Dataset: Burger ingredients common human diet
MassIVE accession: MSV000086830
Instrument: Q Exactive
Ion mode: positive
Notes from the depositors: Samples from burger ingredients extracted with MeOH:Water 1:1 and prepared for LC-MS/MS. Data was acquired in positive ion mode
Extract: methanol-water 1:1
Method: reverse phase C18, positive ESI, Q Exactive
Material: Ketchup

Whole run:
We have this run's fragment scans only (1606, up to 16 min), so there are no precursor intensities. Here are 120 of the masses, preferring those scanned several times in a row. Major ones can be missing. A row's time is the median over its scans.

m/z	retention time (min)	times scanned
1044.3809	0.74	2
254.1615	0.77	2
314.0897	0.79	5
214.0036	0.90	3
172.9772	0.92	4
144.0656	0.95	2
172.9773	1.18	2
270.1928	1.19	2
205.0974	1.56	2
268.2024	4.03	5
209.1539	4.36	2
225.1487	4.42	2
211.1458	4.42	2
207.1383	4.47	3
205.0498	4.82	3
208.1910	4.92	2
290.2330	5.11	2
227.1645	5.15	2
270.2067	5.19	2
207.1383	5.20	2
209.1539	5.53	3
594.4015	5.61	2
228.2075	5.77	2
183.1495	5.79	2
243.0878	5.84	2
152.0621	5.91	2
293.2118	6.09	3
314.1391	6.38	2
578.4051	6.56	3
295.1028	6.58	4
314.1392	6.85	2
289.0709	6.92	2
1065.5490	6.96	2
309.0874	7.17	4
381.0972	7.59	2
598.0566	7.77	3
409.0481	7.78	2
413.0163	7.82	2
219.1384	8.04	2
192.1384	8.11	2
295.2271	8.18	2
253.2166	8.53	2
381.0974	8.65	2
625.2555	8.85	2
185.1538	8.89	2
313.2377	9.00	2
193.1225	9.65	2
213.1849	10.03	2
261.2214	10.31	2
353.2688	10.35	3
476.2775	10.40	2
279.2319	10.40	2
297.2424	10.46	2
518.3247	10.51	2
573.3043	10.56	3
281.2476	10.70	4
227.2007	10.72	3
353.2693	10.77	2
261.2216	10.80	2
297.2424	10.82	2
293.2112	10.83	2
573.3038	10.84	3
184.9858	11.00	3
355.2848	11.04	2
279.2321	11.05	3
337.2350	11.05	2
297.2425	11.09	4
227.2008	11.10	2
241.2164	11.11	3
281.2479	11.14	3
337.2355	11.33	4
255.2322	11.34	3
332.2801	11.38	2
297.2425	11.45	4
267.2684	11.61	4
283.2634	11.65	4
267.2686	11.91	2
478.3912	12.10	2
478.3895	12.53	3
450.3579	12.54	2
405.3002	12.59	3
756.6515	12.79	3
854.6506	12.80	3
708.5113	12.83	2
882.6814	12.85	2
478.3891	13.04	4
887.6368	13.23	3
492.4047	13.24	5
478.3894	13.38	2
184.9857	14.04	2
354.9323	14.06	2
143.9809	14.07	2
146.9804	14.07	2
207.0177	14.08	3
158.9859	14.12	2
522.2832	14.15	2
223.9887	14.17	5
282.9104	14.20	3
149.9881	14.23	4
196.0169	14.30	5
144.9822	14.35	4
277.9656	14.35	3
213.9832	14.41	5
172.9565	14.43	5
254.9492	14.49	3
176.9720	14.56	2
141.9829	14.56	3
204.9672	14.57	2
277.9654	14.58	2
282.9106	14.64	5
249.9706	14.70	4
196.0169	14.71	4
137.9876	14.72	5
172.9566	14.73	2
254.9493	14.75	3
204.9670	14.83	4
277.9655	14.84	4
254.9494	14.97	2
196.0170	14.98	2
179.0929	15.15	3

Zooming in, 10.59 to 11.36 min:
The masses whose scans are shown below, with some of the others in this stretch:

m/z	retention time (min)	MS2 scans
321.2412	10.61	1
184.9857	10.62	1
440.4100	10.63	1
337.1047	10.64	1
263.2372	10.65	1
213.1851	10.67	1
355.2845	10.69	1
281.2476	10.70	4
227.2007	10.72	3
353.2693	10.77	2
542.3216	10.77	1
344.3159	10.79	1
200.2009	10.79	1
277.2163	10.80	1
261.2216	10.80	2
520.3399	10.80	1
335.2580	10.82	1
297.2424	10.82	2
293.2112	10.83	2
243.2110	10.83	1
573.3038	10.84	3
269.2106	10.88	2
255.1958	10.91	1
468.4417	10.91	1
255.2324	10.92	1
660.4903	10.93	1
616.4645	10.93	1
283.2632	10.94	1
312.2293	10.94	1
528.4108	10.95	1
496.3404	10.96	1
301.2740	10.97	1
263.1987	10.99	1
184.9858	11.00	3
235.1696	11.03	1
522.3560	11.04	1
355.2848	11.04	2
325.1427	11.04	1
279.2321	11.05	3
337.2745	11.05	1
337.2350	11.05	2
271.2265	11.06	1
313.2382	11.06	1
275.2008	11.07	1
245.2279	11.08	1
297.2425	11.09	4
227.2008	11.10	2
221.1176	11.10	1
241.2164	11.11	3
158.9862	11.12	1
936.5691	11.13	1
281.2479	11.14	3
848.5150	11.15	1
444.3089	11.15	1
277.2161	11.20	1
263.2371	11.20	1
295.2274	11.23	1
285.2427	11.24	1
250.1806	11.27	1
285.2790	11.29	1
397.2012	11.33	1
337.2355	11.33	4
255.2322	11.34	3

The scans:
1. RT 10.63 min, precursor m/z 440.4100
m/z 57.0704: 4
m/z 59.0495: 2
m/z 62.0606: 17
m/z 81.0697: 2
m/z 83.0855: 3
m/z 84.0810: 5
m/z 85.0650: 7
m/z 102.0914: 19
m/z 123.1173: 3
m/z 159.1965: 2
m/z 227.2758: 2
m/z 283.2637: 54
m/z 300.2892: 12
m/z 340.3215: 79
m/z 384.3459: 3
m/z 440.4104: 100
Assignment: Ion C27H54NO3+, likely [M+H]+ of C27H53NO3; structure open. Confidence 0.98.
Ranked candidates for C27H53NO3 [M+H]+:
- 0.20 CCCCCCCCCCCCCCCC(=O)OCCN1C(C)(C)CC(O)CC1(C)C (in silico)
- 0.80 other

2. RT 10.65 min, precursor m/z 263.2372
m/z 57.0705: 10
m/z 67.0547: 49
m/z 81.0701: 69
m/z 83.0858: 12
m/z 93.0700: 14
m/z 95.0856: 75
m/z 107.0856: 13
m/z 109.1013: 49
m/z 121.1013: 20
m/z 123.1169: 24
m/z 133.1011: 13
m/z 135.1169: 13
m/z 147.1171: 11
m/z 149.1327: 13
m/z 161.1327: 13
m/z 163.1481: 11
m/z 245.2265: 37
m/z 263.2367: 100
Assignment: Peaks explained: 109.1013 C8H13+, 95.0856 C7H11+, 81.0701 C6H9+, 67.0547 C5H7+. Composition C18H31O+; not identified further. Confidence 1.00.

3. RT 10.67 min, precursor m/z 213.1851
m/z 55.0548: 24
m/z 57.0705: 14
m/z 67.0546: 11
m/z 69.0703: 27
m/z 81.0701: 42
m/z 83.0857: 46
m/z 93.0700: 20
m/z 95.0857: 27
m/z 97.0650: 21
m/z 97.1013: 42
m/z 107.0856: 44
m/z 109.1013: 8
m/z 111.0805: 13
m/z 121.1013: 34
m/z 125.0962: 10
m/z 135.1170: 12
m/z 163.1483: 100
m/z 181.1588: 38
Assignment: Composition C13H25O2+; not identified further. Confidence 1.00.

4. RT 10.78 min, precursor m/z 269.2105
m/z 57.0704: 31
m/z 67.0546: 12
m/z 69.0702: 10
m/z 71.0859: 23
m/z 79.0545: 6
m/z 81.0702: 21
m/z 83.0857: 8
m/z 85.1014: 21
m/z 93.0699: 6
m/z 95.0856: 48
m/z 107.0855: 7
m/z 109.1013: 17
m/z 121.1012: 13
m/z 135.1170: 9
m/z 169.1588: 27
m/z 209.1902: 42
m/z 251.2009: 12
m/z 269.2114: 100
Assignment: Peaks explained: 109.1013 C8H13+, 95.0856 C7H11+, 85.1014 C6H13+, 81.0702 C6H9+, 71.0859 C5H11+, 57.0704 C4H9+. Level 3: related to the [M+H-H2O]+ ion of 8-hydroxy-8-(3-octyloxiran-2-yl)octanoic acid, CCCCCCCCC1OC1C(O)CCCCCCC(=O)O, with -C2H4 (-28.0313 Da). That gives C16H29O3+. The link is tentative.

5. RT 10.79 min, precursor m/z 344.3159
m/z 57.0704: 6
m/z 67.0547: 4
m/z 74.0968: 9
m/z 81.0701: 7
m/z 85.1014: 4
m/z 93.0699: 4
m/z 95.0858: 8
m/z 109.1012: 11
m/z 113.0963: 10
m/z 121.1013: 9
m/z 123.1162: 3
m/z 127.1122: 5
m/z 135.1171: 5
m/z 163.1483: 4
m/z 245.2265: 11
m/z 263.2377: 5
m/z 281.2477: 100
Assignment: Peaks explained: 281.2477 C18H33O2+, 245.2265 C18H29+, 109.1012 C8H13+. Ion C20H42NO3+, likely [M+NH4]+ of C20H38O3; structure open. Confidence 0.81.

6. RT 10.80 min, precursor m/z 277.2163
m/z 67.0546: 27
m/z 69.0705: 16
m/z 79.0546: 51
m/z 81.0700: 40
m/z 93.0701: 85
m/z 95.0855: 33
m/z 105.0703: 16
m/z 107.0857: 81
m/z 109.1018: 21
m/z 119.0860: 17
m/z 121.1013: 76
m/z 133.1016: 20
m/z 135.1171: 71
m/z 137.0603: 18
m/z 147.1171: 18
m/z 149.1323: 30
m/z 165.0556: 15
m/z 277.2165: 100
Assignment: Peaks explained: 135.1171 C10H15+, 121.1013 C9H13+, 107.0857 C8H11+, 93.0701 C7H9+. Composition C18H29O2+; not identified further. Confidence 1.00.

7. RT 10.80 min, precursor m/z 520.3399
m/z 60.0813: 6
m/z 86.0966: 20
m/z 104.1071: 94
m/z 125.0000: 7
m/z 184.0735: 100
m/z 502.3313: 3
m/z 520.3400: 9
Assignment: LPC 18:2, C26H50NO7P, [M+H]+; lysophosphatidylcholine by its class-specific fragments. The chain is known only by its carbons and double bonds.

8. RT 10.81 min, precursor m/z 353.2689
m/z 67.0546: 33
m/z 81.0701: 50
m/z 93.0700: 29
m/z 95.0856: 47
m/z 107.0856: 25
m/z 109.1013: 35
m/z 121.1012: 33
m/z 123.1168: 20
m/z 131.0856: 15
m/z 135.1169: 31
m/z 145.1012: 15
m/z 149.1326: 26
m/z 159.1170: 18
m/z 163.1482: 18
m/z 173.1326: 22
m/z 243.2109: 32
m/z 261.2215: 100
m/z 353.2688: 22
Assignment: Composition C21H37O4+; not identified further. Confidence 1.00.

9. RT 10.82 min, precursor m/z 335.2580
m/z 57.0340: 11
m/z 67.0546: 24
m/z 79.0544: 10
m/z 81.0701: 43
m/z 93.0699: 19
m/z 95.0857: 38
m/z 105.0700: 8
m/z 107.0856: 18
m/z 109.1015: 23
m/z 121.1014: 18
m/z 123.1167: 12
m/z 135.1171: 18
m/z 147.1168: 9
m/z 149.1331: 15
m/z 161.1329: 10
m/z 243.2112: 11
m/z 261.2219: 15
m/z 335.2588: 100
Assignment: Fragments: 95.0857 C7H11+, 81.0701 C6H9+, 67.0546 C5H7+. Composition C21H35O3+; not identified further. Confidence 1.00.

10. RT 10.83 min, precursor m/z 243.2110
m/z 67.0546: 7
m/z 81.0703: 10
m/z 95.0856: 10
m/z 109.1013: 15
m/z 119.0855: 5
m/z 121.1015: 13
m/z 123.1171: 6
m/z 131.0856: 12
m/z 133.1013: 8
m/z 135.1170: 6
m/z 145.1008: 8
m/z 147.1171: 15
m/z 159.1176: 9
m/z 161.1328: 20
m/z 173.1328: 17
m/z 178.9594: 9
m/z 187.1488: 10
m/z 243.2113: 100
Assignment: Assigned product ions: 173.1328 C13H17+, 161.1328 C12H17+, 109.1013 C8H13+. Composition C18H27+; not identified further. Confidence 1.00.
Ranked candidates for C18H28O [M+H-H2O]+:
- 0.04 CCC=CCC=CCC=CC=CC(O)CC=CCC (in silico)
- 0.03 CCC=CCC=CC=CC(O)CC=CCC=CCC (in silico)
- 0.03 CCC=CCC=CCC=CCC=CC=CC(O)CC (in silico)
- 0.90 other

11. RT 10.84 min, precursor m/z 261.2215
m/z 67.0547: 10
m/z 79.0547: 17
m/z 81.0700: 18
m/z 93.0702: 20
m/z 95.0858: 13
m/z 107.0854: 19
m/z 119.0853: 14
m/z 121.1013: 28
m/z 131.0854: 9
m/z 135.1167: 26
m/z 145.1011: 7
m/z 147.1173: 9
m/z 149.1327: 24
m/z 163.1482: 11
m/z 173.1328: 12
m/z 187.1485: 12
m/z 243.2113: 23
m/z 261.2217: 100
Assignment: Composition C18H29O+; not identified further. Confidence 1.00.

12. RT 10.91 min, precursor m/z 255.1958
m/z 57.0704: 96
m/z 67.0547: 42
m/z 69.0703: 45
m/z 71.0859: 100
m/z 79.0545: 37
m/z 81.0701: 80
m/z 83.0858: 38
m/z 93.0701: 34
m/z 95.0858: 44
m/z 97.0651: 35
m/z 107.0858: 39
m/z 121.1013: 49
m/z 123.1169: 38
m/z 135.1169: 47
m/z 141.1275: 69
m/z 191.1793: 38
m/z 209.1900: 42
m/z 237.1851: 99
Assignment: Level 3: related to the [M+H-H2O]+ ion of 8-hydroxy-8-(3-octyloxiran-2-yl)octanoic acid, CCCCCCCCC1OC1C(O)CCCCCCC(=O)O, with -C3H6 (-42.0470 Da). That gives C15H27O3+. The scaffold is a hypothesis.

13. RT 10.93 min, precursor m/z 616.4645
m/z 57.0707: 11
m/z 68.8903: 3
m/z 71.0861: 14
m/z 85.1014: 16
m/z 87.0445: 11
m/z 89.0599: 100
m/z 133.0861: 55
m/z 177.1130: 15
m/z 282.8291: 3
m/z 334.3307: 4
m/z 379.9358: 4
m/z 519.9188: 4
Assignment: Ion C30H66NO11+, likely [M+NH4]+ of C30H62O11; structure open. Confidence 0.96. Class: Organooxygen compounds.
Ranked candidates for C30H62O11 [M+NH4]+:
- 0.46 CCCCCCCCCCOCCOCCOCCOCCOCCOCCOCCOCCOCCOCCO
- 0.54 other

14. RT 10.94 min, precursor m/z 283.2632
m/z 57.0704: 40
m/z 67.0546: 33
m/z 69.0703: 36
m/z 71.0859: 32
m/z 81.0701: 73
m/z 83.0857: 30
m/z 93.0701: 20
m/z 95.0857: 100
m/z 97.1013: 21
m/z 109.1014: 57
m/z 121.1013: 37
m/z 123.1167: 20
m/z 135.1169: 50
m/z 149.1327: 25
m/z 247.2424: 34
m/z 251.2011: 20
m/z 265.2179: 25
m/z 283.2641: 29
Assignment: Composition C18H35O2+; not identified further. Confidence 1.00.

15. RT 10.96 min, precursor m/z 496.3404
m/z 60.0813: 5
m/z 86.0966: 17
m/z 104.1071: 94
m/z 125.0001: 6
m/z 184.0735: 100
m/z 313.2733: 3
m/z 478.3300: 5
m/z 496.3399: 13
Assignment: Assigned ions: 478.3300 C24H49NO6P+, 184.0735 C5H15NO4P+, 125.0001 C2H6O4P+, 104.1071 C5H14NO+, 86.0966 C5H12N+, 60.0813 C3H10N+. Level 3: LPC 16:0 | C24H50NO7P | [M+H]+.

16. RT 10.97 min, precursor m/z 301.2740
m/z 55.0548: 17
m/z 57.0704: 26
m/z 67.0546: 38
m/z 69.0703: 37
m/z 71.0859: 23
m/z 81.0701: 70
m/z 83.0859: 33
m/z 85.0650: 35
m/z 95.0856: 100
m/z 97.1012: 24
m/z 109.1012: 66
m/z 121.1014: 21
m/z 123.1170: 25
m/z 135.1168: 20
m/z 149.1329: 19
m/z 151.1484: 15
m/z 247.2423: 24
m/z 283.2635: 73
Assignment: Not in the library, but it fragments like MG 18:1 offset by -56.0262 = -C3H4O. Ion C18H37O3+, neutral C18H36O3. The scaffold is a hypothesis.

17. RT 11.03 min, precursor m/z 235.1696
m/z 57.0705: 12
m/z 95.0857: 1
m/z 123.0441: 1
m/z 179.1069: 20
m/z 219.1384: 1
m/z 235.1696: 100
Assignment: Composition C15H23O2+; not identified further. Confidence 1.00.

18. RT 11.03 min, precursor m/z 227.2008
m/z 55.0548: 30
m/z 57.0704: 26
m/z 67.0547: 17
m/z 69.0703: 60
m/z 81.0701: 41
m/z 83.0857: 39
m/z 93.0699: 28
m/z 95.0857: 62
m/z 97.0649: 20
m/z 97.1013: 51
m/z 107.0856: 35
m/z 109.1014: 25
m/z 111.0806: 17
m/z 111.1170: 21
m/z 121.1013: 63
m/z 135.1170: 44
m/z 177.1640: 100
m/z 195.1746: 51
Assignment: Fragments: 177.1640 C13H21+, 121.1013 C9H13+. Composition C14H27O2+; not identified further. Confidence 1.00. Class: Fatty Acyls.

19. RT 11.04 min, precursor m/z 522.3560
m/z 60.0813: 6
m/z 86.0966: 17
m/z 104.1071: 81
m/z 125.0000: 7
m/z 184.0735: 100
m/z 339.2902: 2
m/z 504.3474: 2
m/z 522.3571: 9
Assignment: Peaks explained: 184.0735 C5H15NO4P+, 125.0000 C2H6O4P+, 104.1071 C5H14NO+, 86.0966 C5H12N+. lysophosphatidylcholine; LPC 18:1; C26H52NO7P; [M+H]+.

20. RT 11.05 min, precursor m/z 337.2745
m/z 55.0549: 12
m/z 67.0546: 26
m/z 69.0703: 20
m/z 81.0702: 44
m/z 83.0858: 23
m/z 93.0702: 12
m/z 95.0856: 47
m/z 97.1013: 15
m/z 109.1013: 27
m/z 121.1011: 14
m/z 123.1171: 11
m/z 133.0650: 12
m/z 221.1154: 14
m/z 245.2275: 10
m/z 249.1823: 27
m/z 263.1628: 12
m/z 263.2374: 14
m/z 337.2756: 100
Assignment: Composition C21H37O3+; not identified further. Confidence 0.97.

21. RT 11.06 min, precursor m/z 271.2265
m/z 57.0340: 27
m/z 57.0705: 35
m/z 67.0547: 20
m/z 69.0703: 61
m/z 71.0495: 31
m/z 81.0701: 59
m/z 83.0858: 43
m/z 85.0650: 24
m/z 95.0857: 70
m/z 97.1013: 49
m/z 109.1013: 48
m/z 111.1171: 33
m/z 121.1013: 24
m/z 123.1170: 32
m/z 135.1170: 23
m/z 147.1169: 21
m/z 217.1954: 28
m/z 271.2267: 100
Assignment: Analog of FA 18:2;O; mass difference -26.0157, -C2H2. Ion C16H31O3+, neutral C16H30O3. Probably C2H2 fewer; the site is not known. The scaffold is a hypothesis.

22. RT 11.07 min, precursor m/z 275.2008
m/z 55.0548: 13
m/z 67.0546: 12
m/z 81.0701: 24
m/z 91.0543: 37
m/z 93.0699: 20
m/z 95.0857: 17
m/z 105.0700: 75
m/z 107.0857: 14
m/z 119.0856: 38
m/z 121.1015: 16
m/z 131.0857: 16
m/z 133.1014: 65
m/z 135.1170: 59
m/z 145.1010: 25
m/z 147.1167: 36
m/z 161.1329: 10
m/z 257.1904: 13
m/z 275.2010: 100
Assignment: Composition C18H27O2+; not identified further. Confidence 1.00.

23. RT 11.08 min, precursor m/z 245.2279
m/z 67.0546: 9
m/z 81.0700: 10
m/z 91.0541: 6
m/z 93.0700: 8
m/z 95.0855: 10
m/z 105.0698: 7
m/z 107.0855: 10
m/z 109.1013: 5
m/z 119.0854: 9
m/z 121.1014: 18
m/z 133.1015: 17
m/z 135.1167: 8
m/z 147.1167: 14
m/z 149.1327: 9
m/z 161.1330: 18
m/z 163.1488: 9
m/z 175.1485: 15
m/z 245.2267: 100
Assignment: Composition C18H29+; not identified further. Confidence 1.00.
Ranked candidates for C18H30O [M+H-H2O]+:
- 0.44 octadeca-7,9,12,15-tetraen-6-ol, CCC=CCC=CCC=CC=CC(O)CCCCC
- 0.06 octadeca-3,6,10,12-tetraen-9-ol, CCC=CCC=CCC(O)C=CC=CCCCCC
- 0.04 octadeca-4,6,9,12-tetraen-3-ol, CCCCCC=CCC=CCC=CC=CC(O)CC
- 0.46 other

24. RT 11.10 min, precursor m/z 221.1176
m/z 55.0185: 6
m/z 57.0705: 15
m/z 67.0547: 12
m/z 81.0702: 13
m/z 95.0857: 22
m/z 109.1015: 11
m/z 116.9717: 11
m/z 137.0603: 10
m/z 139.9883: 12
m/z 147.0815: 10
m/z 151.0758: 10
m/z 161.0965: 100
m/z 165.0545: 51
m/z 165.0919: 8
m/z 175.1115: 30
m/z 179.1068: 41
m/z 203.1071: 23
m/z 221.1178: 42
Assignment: Composition C13H17O3+; not identified further. Confidence 1.00.

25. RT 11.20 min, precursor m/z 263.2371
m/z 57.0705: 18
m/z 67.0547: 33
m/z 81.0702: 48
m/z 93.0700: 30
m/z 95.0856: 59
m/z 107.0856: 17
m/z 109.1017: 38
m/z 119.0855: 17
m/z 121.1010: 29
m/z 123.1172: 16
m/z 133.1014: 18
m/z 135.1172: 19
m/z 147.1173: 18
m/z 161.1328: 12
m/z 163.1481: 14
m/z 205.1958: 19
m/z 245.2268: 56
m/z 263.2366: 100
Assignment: Composition C18H31O+; not identified further. Confidence 1.00.

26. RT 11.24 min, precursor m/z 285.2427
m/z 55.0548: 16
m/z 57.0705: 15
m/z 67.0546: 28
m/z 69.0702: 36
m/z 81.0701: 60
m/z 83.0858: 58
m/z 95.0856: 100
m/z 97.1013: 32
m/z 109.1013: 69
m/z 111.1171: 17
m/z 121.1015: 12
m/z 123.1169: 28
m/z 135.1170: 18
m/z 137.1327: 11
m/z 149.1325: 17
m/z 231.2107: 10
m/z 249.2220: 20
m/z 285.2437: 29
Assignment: Fragment formulas: 109.1013 C8H13+, 95.0856 C7H11+, 81.0701 C6H9+. Level 3: related to FA 18:1, with +O -CH2 (+1.9793 Da). Formula C17H32O3, [M+H]+. The scaffold is a hypothesis.

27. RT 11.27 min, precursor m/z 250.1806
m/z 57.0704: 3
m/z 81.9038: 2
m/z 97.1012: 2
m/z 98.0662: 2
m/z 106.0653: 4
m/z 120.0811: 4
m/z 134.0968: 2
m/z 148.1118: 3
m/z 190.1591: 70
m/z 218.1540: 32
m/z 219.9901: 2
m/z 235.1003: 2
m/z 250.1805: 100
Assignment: Fragment formulas: 218.1540 C14H20NO+, 190.1591 C13H20N+. Ion C15H24NO2+, likely [M+H]+ of C15H23NO2; structure open. Confidence 0.82.

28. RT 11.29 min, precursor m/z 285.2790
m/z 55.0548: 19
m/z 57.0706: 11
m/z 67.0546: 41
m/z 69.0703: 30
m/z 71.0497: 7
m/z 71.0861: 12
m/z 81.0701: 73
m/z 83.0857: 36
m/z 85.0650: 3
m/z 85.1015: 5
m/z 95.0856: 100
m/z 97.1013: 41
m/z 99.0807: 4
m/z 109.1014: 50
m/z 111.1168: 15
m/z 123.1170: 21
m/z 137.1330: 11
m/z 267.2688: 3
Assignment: Fragments: 109.1014 C8H13+, 95.0856 C7H11+, 81.0701 C6H9+. Composition C18H37O2+; not identified further. Confidence 1.00.

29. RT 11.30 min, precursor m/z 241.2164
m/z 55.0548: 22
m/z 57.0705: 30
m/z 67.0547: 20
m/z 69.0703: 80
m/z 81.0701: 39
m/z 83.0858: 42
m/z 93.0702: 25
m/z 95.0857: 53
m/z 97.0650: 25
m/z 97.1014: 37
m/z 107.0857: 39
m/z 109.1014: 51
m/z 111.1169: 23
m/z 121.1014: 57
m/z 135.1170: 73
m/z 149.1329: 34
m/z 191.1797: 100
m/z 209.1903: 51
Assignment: Ion C15H29O2+, likely [M+H]+ of C15H28O2; structure open. Confidence 0.77. Class: Fatty Acyls.

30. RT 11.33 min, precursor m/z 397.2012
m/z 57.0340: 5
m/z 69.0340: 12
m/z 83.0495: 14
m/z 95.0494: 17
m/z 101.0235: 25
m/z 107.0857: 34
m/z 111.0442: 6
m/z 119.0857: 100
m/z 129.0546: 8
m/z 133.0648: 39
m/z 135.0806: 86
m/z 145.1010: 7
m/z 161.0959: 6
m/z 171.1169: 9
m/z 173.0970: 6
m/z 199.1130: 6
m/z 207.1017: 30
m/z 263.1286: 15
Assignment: Fragment formulas: 207.1017 C12H15O3+, 135.0806 C9H11O+, 133.0648 C9H9O+, 119.0857 C9H11+, 107.0857 C8H11+, 101.0235 C4H5O3+. Tentative composition C24H29O5+. Confidence 0.74.

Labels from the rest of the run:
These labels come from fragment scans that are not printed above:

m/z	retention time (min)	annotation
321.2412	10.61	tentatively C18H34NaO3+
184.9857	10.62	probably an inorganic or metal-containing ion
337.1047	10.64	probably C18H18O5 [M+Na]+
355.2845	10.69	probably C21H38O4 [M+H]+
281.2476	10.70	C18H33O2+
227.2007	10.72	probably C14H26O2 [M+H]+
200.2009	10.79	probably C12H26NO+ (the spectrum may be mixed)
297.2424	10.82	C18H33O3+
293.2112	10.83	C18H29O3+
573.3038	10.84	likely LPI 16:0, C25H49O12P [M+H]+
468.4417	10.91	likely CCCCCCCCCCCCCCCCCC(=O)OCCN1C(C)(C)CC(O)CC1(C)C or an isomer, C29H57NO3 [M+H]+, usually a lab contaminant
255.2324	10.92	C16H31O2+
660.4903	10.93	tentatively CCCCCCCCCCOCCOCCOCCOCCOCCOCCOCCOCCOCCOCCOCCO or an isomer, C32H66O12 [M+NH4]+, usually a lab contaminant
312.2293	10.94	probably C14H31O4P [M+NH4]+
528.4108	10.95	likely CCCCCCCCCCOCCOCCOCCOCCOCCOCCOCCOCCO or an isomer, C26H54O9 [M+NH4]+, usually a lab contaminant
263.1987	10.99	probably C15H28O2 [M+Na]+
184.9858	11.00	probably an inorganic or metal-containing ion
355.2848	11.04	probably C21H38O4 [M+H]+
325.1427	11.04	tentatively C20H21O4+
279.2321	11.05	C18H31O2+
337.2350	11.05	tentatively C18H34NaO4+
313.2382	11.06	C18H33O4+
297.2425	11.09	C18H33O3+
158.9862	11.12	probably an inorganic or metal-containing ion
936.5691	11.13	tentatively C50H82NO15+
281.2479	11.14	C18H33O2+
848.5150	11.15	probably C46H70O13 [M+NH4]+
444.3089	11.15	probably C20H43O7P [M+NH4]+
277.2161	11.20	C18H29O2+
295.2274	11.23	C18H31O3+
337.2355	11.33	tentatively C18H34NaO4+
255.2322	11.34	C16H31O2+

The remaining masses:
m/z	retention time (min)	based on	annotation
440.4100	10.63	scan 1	probably C27H53NO3 [M+H]+
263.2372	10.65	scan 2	C18H31O+
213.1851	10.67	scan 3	C13H25O2+
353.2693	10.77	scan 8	C21H37O4+
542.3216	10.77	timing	probably [M+Na]+ of the molecule that gives 520.3399 (LPC 18:2)
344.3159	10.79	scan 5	probably C20H38O3 [M+NH4]+
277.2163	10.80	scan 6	C18H29O2+
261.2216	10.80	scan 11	C18H29O+
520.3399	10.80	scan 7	LPC 18:2, C26H50NO7P [M+H]+
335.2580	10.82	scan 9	C21H35O3+
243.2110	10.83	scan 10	C18H27+
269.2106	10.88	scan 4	C16H29O3+
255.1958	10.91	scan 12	C15H27O3+
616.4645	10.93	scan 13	probably C30H62O11 [M+NH4]+
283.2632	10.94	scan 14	C18H35O2+
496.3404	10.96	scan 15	LPC 16:0, C24H50NO7P [M+H]+
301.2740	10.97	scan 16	C18H37O3+
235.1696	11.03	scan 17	C15H23O2+
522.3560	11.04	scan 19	LPC 18:1, C26H52NO7P [M+H]+
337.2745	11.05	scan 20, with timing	probably [M+H-H2O]+ of the molecule that gives 355.2848 (C21H38O4)
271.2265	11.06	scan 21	C16H31O3+
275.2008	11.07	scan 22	C18H27O2+
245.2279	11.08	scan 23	C18H29+
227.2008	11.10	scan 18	C14H27O2+
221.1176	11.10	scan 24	C13H17O3+
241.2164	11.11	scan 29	probably C15H28O2 [M+H]+
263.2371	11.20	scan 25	C18H31O+
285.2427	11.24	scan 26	probably C17H32O3 [M+H]+
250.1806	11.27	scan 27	probably C15H23NO2 [M+H]+
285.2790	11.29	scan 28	C18H37O2+
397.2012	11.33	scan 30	tentatively C24H29O5+

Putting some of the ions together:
- At 10.80 min, 2 masses probably come from one molecule, LPC 18:2 (C26H50NO7P): 520.3399 [M+H]+ and 542.3216 [M+Na]+.
- At 11.04 min, 2 masses probably come from one molecule, C21H38O4: 355.2848 [M+H]+ and 337.2745 [M+H-H2O]+.